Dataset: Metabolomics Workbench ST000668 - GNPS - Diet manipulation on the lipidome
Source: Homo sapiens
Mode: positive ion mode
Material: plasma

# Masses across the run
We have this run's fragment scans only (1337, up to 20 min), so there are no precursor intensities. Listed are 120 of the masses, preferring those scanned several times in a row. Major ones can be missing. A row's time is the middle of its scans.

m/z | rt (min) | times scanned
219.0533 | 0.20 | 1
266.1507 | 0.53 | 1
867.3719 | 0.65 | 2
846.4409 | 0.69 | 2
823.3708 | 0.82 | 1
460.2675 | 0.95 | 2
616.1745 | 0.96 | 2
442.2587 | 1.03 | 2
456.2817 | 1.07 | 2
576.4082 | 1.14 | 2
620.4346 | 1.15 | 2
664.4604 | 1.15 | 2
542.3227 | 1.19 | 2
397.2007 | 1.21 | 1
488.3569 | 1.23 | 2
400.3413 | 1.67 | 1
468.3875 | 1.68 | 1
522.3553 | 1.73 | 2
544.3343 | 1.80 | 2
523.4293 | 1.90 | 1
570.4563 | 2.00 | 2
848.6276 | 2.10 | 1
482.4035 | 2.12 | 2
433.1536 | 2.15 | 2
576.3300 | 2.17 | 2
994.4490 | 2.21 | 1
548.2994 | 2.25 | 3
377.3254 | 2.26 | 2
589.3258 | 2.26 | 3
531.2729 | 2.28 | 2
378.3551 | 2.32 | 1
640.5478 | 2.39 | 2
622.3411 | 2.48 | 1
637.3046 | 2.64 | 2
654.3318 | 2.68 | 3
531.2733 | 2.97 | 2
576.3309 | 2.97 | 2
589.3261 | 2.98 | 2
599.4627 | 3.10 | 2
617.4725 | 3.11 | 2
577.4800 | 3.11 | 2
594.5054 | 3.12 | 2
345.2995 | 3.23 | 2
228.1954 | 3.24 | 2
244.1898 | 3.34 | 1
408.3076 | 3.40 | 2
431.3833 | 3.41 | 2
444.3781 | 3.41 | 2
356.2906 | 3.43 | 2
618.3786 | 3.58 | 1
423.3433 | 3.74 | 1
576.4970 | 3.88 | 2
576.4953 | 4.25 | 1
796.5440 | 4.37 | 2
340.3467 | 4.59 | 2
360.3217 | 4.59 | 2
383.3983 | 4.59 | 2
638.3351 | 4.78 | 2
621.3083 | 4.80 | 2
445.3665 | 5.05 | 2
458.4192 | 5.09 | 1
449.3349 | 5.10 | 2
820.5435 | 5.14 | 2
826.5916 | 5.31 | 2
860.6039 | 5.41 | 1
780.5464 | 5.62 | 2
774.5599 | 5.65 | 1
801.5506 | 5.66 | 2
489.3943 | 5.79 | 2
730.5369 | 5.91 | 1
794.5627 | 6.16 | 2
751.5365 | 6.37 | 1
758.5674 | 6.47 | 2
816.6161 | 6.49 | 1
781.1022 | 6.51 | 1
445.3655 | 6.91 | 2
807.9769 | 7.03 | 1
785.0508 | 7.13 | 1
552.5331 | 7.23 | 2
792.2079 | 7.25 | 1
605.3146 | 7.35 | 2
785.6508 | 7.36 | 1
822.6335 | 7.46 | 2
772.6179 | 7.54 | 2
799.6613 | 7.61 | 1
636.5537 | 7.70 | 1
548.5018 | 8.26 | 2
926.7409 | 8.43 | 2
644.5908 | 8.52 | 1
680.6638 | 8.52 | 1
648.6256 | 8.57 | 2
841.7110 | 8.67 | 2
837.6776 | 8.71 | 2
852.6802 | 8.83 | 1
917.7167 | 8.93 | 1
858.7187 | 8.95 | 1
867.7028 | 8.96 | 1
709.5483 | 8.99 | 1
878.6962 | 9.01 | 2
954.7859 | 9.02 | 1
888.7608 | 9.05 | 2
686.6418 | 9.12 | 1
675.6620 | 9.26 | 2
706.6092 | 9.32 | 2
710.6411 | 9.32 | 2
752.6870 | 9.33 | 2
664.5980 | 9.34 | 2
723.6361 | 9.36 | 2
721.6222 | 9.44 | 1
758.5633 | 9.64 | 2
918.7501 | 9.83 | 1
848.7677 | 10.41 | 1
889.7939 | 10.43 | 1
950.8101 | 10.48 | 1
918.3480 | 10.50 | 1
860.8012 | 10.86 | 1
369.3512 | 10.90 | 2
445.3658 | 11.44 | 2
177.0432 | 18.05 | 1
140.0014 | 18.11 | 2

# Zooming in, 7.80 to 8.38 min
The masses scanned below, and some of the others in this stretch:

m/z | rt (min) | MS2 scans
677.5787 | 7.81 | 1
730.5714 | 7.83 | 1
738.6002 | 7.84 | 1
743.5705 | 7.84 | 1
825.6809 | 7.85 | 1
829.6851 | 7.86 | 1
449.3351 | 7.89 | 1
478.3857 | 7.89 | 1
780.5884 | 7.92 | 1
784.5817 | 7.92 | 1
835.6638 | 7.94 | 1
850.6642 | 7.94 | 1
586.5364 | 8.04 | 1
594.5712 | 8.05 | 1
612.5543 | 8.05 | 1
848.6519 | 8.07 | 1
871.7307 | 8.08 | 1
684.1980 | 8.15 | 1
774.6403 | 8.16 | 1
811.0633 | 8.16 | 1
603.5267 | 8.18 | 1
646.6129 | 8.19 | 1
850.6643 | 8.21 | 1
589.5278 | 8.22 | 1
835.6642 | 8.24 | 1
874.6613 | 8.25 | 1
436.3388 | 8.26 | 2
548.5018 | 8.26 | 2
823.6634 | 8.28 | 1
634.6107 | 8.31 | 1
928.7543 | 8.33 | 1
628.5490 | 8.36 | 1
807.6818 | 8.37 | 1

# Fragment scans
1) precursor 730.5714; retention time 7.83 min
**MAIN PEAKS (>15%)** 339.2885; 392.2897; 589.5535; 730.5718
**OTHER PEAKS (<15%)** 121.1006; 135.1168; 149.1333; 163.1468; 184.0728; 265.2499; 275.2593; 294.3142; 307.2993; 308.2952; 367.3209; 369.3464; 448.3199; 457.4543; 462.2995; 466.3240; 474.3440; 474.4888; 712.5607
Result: Ion formula C41H81NO7P+; adduct and structure open. Class: Glycerophospholipids.
Peaks: 307.2993 C21H39O+; 339.2885 C21H39O3+; 392.2897 C24H40O4+•; 462.2995 C23H45NO6P+; 589.5535 C39H73O3+ loss of C2H8NO4P; 730.5718 C41H81NO7P+ precursor

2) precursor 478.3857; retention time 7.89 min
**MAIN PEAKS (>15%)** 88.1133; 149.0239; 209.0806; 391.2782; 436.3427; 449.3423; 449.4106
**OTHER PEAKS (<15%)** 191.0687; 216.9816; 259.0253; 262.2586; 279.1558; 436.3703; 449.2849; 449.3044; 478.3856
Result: Tentative composition C29H52NO4+. This scan alone may not settle the call.

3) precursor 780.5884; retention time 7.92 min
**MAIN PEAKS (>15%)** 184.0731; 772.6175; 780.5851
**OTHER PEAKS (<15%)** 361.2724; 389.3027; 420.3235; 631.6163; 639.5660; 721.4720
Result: Ion formula C45H83NO7P+; adduct and structure open. Some main peaks are unassigned, so the spectrum may be mixed.

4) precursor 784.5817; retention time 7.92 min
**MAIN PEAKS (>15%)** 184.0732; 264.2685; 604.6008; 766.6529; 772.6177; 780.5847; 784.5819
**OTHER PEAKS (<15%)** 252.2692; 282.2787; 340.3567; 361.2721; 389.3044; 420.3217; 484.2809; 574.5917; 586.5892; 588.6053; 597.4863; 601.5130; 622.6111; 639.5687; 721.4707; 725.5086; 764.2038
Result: Tentative composition C44H83NO8P+.

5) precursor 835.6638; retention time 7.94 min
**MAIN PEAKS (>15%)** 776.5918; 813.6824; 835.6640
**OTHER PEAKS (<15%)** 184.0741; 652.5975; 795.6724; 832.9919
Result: Ion formula C47H93N2NaO6P+; adduct and structure open.
Peaks: 776.5918 C44H84NNaO6P+ loss of C3H9N; 835.6640 C47H93N2NaO6P+ precursor

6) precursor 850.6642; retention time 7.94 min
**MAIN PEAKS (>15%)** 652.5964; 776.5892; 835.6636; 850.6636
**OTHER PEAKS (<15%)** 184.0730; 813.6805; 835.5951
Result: Tentative composition C50H93NO7P+. This scan alone may not settle the call.

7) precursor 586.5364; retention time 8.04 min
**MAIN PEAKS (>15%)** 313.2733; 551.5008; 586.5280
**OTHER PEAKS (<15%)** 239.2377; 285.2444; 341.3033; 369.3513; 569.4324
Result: Fragments are those of a diacylglycerol. Mass fits DG 16:0_16:0, C35H68O5, as [M+NH4]+. Branching and the place of the chain on the backbone are not determined.
Peaks: 313.2733 C19H37O3+; 551.5008 C35H67O4+ loss of H2O + NH3

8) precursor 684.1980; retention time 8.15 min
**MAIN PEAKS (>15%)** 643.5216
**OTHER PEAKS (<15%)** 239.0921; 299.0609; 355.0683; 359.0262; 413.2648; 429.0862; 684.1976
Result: Reads as siloxane background ion.

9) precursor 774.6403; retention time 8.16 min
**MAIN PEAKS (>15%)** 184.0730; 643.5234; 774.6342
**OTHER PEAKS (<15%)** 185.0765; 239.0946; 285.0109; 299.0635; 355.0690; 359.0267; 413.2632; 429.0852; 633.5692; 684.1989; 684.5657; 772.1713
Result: Lipid PC O-36:1 (C44H88NO7P, [M+H]+); chains and positions are not fixed.
Peaks: 184.0730 C5H15NO4P+; 643.5234 C41H72O3P+; 774.6342 C44H89NO7P+ precursor

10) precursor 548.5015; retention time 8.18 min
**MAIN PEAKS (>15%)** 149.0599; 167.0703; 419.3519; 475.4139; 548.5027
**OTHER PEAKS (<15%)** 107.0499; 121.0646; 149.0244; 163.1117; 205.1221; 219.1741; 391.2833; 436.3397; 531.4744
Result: Ion formula C35H66NO3+; adduct and structure open.
Peaks: 107.0499 C7H7O+; 149.0599 C9H9O2+; 163.1117 C11H15O+; 167.0703 C9H11O3+; 419.3519 C27H47O3+ loss of C8H19N; 475.4139 C31H55O3+ loss of C4H11N; 531.4744 C35H63O3+ loss of NH3; 548.5027 C35H66NO3+ precursor

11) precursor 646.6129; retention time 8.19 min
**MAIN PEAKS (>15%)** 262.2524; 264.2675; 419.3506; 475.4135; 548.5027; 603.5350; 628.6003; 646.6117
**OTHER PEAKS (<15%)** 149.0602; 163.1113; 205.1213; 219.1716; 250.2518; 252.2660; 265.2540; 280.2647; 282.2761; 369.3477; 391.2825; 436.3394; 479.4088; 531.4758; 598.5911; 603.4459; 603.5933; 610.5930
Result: Tentative composition C42H80NO3+.
Peaks: 262.2524 C18H32N+; 264.2675 C18H34N+; 419.3506 C27H47O3+; 475.4135 C31H55O3+ loss of C11H25N; 531.4758 C35H63O3+ loss of C7H17N; 548.5027 C35H66NO3+ loss of C7H14; 610.5930 C42H76NO+ loss of 2 H2O; 628.6003 C42H78NO2+ loss of H2O; 646.6117 C42H80NO3+ precursor

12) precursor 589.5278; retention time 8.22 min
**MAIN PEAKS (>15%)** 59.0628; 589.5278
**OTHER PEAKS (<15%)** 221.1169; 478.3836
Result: Ion formula C37H69N2O3+; adduct and structure open. This ion alone may not settle the call. Some main peaks are unassigned, so the spectrum may be mixed.

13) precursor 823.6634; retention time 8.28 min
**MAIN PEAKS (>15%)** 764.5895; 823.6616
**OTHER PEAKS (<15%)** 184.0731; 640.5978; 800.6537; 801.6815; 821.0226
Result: C46H93N2NaO6P+; most likely C46H93N2O6P as [M+Na]+. No structure assigned. Class: Sphingolipids.
Peaks: 764.5895 C43H84NNaO6P+ loss of C3H9N; 823.6616 C46H93N2NaO6P+ precursor

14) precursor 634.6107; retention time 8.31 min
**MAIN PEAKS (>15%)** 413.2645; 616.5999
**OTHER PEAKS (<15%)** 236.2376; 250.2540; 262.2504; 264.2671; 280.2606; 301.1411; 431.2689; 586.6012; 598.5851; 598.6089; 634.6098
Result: Ion formula C41H80NO3+; adduct and structure open. This scan alone may not settle the call. Some main peaks are unassigned, so the spectrum may be mixed.

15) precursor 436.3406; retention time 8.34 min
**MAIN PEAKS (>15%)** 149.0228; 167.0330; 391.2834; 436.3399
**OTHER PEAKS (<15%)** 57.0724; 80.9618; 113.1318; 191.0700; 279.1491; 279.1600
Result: C26H46NO4+; most likely C26H42O4 as [M+NH4]+. No structure assigned. This scan alone may not settle the call.
Peaks: 149.0228 C8H5O3+; 167.0330 C8H7O4+; 279.1600 C16H23O4+ loss of C10H23N; 391.2834 C24H39O4+ loss of C2H7N; 436.3399 C26H46NO4+ precursor

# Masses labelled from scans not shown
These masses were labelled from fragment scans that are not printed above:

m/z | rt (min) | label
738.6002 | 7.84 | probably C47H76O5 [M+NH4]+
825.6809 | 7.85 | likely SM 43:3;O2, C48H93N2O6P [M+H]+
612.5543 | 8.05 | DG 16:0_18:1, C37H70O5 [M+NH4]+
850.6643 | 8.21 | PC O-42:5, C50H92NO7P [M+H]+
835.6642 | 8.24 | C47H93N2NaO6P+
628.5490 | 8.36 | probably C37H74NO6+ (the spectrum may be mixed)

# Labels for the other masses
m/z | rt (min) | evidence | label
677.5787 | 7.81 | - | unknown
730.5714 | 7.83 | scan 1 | C41H81NO7P+
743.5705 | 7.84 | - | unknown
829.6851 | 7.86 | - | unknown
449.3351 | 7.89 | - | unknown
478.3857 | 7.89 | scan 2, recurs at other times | tentatively C29H52NO4+ (perhaps background, or a peak's tail)
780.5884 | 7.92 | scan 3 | probably C45H83NO7P+ (the spectrum may be mixed)
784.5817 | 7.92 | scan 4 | tentatively C44H83NO8P+
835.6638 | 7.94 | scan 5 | C47H93N2NaO6P+
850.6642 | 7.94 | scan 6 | tentatively C50H93NO7P+
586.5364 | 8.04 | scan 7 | DG 16:0_16:0, C35H68O5 [M+NH4]+
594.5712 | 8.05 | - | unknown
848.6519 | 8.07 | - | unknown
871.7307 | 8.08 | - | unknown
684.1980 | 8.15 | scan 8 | probably a siloxane background ion
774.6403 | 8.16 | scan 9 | PC O-36:1, C44H88NO7P [M+H]+
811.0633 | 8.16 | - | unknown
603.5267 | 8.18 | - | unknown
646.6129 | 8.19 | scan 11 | tentatively C42H80NO3+
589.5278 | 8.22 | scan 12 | probably C37H69N2O3+ (the spectrum may be mixed)
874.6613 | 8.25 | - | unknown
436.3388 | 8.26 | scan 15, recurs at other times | probably C26H42O4 [M+NH4]+ (perhaps background, or a peak's tail)
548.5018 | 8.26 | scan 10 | C35H66NO3+
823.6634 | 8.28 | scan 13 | probably C46H93N2O6P [M+Na]+
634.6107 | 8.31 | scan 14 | probably C41H80NO3+ (the spectrum may be mixed)
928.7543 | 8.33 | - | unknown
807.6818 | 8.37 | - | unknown